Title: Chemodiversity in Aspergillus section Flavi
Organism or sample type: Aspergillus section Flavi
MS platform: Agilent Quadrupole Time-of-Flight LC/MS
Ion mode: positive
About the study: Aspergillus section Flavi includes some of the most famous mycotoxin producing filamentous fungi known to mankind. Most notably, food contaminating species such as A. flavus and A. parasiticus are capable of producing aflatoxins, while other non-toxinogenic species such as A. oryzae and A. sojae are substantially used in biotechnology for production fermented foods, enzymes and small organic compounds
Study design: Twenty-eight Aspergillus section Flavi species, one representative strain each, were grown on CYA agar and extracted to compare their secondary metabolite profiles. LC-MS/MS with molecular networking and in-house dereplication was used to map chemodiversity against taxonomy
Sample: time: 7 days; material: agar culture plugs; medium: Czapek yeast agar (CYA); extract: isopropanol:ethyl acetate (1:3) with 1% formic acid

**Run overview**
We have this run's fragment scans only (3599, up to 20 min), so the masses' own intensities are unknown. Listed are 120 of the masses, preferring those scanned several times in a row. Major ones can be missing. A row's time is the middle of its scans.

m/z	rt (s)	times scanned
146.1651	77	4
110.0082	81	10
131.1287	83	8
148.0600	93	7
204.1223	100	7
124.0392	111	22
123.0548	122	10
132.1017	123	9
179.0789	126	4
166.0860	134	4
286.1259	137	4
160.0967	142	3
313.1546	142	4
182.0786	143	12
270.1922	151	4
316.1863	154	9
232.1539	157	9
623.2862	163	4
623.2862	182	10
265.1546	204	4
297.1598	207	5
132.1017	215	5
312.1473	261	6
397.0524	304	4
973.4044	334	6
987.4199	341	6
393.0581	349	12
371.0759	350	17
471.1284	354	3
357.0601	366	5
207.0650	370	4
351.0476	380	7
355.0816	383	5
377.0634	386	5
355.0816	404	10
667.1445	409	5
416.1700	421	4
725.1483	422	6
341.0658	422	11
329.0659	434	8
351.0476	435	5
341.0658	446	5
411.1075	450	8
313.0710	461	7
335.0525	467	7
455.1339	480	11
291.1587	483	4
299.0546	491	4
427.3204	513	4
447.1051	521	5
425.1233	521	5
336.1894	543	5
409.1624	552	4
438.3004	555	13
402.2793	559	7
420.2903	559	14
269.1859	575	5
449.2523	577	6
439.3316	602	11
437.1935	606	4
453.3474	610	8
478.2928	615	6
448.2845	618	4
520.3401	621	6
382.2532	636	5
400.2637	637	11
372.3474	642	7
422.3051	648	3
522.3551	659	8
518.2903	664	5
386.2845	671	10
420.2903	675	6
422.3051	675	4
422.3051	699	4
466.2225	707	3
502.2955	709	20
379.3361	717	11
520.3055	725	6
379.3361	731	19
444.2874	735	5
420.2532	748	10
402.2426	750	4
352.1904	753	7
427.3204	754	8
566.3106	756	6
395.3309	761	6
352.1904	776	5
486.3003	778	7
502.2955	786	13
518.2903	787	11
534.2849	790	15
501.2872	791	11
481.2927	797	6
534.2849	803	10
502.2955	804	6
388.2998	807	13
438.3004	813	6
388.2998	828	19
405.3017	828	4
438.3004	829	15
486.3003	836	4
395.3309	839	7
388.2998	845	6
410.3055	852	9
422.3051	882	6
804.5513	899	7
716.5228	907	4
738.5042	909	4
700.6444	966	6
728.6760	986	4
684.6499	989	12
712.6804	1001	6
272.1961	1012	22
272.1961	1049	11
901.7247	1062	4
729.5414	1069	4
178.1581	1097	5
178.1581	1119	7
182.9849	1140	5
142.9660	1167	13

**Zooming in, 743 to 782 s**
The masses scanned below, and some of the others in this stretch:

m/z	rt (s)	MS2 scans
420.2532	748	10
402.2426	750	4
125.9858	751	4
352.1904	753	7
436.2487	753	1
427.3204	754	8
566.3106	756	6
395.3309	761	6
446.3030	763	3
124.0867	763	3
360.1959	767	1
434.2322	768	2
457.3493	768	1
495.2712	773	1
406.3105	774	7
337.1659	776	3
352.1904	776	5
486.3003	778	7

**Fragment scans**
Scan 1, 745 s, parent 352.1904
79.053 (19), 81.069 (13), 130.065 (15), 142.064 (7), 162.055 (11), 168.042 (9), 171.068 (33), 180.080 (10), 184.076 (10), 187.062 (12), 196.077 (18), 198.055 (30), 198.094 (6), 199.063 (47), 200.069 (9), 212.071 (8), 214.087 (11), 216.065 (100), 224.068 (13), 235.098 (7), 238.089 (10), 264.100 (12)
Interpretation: Best ion formula, uncertain: C22H26NO3+.
Peak formulas, by exact mass:
79.053: C6H7+
81.069: C6H9+
130.065: C9H8N+
142.064: C10H8N+
162.055: C9H8NO2+
171.068: C11H9NO+•
180.080: C13H10N+
184.076: C12H10NO+
187.062: C11H9NO2+•
198.055: C12H8NO2+
199.063: C12H9NO2+•
212.071: C13H10NO2+
216.065: C12H10NO3+
264.100: C17H14NO2+ (C5H12O lost)

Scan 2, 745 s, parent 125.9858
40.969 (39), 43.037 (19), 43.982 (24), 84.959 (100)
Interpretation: Reads as inorganic or metal-containing ion.

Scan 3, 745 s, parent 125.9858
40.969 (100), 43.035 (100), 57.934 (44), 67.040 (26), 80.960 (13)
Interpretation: Reads as inorganic or metal-containing ion. This scan alone may not settle the call.

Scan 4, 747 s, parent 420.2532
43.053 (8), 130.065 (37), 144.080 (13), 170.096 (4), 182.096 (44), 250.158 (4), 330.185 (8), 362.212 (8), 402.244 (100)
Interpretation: Ion C27H34NO3+, likely [M+H]+ of C27H33NO3; structure open.

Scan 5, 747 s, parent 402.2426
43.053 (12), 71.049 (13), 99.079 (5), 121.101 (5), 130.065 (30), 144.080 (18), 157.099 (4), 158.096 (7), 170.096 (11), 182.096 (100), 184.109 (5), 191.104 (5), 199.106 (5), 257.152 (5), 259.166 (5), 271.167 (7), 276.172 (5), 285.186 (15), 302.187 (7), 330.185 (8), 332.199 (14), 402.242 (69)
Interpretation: Appears at about the same time as scan 4, and together they fit one molecule, C27H33NO3, as [M+H]+ there and [M+H-H2O]+ here. So this ion is probably C27H32NO2+.
Possible structures for C27H33NO3 [M+H-H2O]+ (probability):
13-Desoxypaxilline, CC(C)(O)C1OC2CCC3(C)C(CCC4Cc5c([nH]c6ccccc56)C43C)C2=CC1=O, p=0.08
C=C(C)C1OC2CCC3(C)C(O)(CCC4Cc5c([nH]c6ccccc56)C43C)C2=CC1O, p=0.04
none of these, p=0.88
Peak formulas, by exact mass:
43.053: C3H7+
71.049: C4H7O+
99.079: C6H11O+
121.101: C9H13+
130.065: C9H8N+
144.080: C10H10N+
158.096: C11H12N+
170.096: C12H12N+
182.096: C13H12N+
257.152: C17H21O2+
330.185: C23H24NO+ (C4H8O lost)
332.199: C23H26NO+ (C4H6O lost)
402.242: C27H32NO2+ precursor

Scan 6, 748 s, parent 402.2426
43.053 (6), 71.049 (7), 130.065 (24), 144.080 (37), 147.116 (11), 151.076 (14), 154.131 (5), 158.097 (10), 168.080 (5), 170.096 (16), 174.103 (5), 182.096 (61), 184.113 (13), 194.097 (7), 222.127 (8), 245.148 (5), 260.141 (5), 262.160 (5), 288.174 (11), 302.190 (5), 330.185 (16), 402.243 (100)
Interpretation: Elutes with scan 4, and together they fit one molecule, C27H33NO3, as [M+H]+ there and [M+H-H2O]+ here. The ion is then C27H32NO2+.
Peak formulas, by exact mass:
43.053: C3H7+
71.049: C4H7O+
130.065: C9H8N+
144.080: C10H10N+
147.116: C11H15+
151.076: C9H11O2+
158.097: C11H12N+
168.080: C12H10N+
170.096: C12H12N+
182.096: C13H12N+
184.113: C13H14N+
194.097: C14H12N+
222.127: C16H16N+
288.174: C21H22N+
302.190: C22H24N+
330.185: C23H24NO+ (C4H8O lost)
402.243: C27H32NO2+ precursor

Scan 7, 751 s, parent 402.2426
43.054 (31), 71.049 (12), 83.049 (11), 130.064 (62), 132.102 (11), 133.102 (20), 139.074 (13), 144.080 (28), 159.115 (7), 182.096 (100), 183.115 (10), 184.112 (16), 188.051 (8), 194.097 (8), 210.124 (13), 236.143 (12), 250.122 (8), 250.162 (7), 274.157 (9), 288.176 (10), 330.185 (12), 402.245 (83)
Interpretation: Appears at about the same time as scan 4, and the two masses fit one molecule, C27H33NO3, as [M+H]+ there and [M+H-H2O]+ here. From this scan alone: Fragments with one fitting formula: 132.102 C6H14NO2+, 83.049 C5H7O+, 71.049 C4H7O+, 43.054 C3H7+. No confident formula. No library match.

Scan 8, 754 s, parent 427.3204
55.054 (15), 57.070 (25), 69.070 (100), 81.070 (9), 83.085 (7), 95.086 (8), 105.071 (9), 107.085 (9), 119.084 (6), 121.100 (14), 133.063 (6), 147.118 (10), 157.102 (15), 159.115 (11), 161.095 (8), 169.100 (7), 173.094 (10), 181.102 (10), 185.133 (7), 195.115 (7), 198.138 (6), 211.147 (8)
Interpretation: Best ion formula, uncertain: C28H43O3+.
Peak formulas, by exact mass:
55.054: C4H7+
57.070: C4H9+
69.070: C5H9+
81.070: C6H9+
83.085: C6H11+
95.086: C7H11+
105.071: C8H9+
107.085: C8H11+
161.095: C11H13O+
169.100: C13H13+
211.147: C16H19+

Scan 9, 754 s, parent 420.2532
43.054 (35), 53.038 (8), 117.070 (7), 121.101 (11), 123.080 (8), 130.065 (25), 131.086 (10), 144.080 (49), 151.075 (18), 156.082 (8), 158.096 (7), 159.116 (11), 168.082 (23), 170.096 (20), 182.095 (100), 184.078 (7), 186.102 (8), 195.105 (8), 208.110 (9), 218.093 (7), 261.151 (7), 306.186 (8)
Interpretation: Ion C27H34NO3+, likely [M+H]+ of C27H33NO3; structure open.
Peak formulas, by exact mass:
43.054: C3H7+
53.038: C4H5+
117.070: C9H9+
121.101: C9H13+
123.080: C8H11O+
130.065: C9H8N+
131.086: C10H11+
144.080: C10H10N+
151.075: C9H11O2+
158.096: C11H12N+
159.116: C12H15+
170.096: C12H12N+
182.095: C13H12N+

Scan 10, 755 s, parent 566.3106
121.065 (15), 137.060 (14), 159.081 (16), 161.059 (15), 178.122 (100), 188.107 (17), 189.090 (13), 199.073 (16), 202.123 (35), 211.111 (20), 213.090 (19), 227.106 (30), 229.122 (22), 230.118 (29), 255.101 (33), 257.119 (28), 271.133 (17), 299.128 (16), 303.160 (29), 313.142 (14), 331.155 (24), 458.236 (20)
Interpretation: Fragments with one fitting formula: 121.065 C8H9O+. No confident formula. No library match.

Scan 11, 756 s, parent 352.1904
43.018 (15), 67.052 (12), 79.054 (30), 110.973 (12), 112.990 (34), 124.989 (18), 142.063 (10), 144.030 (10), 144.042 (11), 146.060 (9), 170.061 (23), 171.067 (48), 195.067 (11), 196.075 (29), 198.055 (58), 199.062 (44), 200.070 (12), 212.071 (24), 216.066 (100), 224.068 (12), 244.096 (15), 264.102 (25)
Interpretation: Best ion formula, uncertain: C22H26NO3+.
Peak formulas, by exact mass:
43.018: C2H3O+
79.054: C6H7+
146.060: C9H8NO+
171.067: C11H9NO+•
195.067: C13H9NO+•
196.075: C13H10NO+
198.055: C12H8NO2+
199.062: C12H9NO2+•
200.070: C12H10NO2+
212.071: C13H10NO2+
216.066: C12H10NO3+
244.096: C14H14NO3+
264.102: C17H14NO2+ (C5H12O lost)

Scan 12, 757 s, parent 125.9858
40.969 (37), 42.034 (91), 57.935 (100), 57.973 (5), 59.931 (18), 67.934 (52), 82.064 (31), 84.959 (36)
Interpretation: Reads as inorganic or metal-containing ion.

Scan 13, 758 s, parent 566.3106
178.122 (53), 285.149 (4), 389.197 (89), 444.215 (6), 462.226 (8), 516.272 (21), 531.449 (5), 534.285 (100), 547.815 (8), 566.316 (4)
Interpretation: Neutral losses: CH4O to 534.285. Ranked ion formulas (unconfirmed): C33H44NO7+, score 0.59; C28H49NNaO7S+, score 0.19. If C33H44NO7+: fragment formulas: 534.285 C32H40NO6+, 516.272 C32H38NO5+, 462.226 C28H32NO5+, 389.197 C22H29O6+, 178.122 C11H16NO+. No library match.

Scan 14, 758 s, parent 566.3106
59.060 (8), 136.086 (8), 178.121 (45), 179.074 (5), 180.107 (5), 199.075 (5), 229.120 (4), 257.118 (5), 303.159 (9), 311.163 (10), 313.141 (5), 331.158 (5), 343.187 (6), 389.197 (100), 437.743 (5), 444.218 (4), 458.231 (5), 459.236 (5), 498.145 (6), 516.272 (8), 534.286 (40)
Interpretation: Neutral losses: CH4O to 534.286. Ranked ion formulas (unconfirmed): C28H49NNaO7S+, score 0.19. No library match.

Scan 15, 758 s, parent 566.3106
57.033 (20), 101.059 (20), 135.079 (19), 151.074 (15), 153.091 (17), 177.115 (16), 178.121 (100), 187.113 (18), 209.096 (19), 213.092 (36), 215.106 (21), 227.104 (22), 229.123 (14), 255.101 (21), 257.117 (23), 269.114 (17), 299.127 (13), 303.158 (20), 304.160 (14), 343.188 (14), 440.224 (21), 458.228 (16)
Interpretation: Fragments with one fitting formula: 153.091 C9H13O2+, 57.033 C3H5O+. No confident formula. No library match.

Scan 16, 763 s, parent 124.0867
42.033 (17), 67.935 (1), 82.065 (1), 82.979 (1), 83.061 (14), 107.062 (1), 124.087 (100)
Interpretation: Ion formula C6H10N3+; adduct and structure open.
Peak formulas, by exact mass:
42.033: C2H4N+ (C4H6N2 lost)
82.065: C5H8N+ (CH2N2 lost)
83.061: C4H7N2+ (C2H3N lost)
124.087: C6H10N3+ precursor

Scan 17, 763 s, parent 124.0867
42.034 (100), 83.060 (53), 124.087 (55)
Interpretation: Ion formula C6H10N3+; adduct and structure open.
Peak formulas, by exact mass:
42.034: C2H4N+ (C4H6N2 lost)
83.060: C4H7N2+ (C2H3N lost)
124.087: C6H10N3+ precursor

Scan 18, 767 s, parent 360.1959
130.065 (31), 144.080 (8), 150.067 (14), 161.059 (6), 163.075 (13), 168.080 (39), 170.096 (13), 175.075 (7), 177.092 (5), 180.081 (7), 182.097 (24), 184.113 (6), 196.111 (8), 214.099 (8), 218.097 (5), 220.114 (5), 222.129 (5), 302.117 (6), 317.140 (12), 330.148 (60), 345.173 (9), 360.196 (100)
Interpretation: Best ion formula, uncertain: C24H26NO2+.
Peak formulas, by exact mass:
130.065: C9H8N+
144.080: C10H10N+
150.067: C9H10O2+•
161.059: C10H9O2+
163.075: C10H11O2+
168.080: C12H10N+
170.096: C12H12N+
175.075: C11H11O2+
180.081: C13H10N+
182.097: C13H12N+
184.113: C13H14N+
196.111: C14H14N+
214.099: C14H14O2+•
302.117: C20H16NO2+ (C4H10 lost)
317.140: C21H19NO2+•
330.148: C22H20NO2+ (C2H6 lost)
360.196: C24H26NO2+ precursor

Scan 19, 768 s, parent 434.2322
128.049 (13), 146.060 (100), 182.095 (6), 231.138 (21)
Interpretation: Ion C27H32NO4+, likely [M+H]+ of C27H31NO4; structure open.
Peak formulas, by exact mass:
128.049: C9H6N+
146.060: C9H8NO+
231.138: C15H19O2+

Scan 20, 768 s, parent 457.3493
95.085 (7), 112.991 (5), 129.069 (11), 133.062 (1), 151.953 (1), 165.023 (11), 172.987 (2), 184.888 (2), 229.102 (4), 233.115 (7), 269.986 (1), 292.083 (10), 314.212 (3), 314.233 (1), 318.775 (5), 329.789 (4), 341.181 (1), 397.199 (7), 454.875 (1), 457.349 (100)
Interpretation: Fragments with one fitting formula: 129.069 C10H9+, 95.085 C7H11+. No confident formula. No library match.

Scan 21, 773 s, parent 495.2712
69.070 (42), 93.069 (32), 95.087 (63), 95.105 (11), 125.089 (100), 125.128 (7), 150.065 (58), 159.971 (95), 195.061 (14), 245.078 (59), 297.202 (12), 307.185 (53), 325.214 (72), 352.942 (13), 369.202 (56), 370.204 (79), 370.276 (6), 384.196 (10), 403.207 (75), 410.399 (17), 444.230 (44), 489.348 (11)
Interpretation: Best ion formula, uncertain: C28H40NaO6+.

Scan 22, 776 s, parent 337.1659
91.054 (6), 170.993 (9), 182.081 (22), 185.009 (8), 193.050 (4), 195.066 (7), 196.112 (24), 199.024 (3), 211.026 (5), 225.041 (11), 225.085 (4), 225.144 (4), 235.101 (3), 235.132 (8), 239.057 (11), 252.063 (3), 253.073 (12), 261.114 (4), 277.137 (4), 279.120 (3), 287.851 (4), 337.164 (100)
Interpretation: Fragments with one fitting formula: 91.054 C7H7+. No confident formula. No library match.

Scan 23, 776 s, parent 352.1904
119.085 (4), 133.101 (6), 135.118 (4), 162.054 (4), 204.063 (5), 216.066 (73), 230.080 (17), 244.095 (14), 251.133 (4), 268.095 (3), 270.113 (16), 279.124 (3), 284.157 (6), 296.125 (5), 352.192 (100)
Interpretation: Best ion formula, uncertain: C22H26NO3+. This scan alone may not settle the call.

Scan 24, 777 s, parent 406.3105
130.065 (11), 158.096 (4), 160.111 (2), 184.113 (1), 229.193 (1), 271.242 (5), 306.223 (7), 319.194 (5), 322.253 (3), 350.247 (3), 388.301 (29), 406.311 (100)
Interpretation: Ion C28H40NO+, likely [M+H]+ of C28H39NO; structure open.
Possible structures for C28H39NO [M+H]+ (probability):
Nominine, C=C1CCC2(C)C(C)CCC(O)C2(CCC=C(C)C)C1Cc1c[nH]c2ccccc12, p=0.07
Aflavinine, CC(C)C1=C(c2c[nH]c3ccccc23)C2C(C)CCC3(C)C(C)CCC(O)C23CC1, p=0.03
none of these, p=0.90
Peak formulas, by exact mass:
130.065: C9H8N+
158.096: C11H12N+
160.111: C11H14N+
271.242: C20H31+
322.253: C23H32N+ (C5H8O lost)
350.247: C24H32NO+ (C4H8 lost)
388.301: C28H38N+ (H2O lost)
406.311: C28H40NO+ precursor

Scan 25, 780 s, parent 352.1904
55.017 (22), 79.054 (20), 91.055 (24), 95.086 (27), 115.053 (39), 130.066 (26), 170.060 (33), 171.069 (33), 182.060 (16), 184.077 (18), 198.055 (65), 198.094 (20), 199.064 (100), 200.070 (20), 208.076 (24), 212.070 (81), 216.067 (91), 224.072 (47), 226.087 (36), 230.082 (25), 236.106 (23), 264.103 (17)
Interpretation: Best ion formula, uncertain: C22H26NO3+.

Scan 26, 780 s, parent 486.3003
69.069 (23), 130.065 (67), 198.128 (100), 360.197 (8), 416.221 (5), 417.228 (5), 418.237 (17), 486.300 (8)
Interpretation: Best ion formula, uncertain: C32H40NO3+.
Peak formulas, by exact mass:
69.069: C5H9+
130.065: C9H8N+
198.128: C14H16N+
360.197: C24H26NO2+
416.221: C27H30NO3+ (C5H10 lost)
418.237: C27H32NO3+ (C5H8 lost)
486.300: C32H40NO3+ precursor

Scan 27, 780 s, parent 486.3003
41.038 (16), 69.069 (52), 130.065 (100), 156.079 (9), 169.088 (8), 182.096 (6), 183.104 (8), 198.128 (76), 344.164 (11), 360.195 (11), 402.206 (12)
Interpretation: Best ion formula, uncertain: C32H40NO3+.
Peak formulas, by exact mass:
41.038: C3H5+
69.069: C5H9+
130.065: C9H8N+
156.079: C11H10N+
182.096: C13H12N+
198.128: C14H16N+
344.164: C23H22NO2+
360.195: C24H26NO2+
402.206: C26H28NO3+ (C6H12 lost)

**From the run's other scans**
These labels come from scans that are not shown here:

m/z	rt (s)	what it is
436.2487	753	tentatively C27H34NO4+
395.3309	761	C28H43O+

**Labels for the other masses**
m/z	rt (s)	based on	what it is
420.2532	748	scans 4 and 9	probably C27H33NO3 [M+H]+
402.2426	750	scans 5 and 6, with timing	probably [M+H-H2O]+ of the molecule that gives 420.2532 (C27H33NO3)
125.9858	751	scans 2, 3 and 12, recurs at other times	probably an inorganic or metal-containing ion (perhaps background, or a peak's tail)
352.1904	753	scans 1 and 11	tentatively C22H26NO3+
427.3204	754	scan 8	tentatively C28H43O3+
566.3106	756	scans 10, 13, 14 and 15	not assigned
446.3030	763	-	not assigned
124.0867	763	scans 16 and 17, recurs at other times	C6H10N3+ (perhaps background, or a peak's tail)
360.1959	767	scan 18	tentatively C24H26NO2+
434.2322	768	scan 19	probably C27H31NO4 [M+H]+
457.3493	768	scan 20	not assigned
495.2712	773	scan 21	tentatively C28H40NaO6+
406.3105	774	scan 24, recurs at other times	probably C28H39NO [M+H]+ (perhaps background, or a peak's tail)
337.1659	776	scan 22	not assigned
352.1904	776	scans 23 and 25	tentatively C22H26NO3+
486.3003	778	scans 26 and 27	tentatively C32H40NO3+

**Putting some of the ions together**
- At 748 s, 2 masses probably come from one molecule, C27H33NO3: 420.2532 [M+H]+ and 402.2426 [M+H-H2O]+.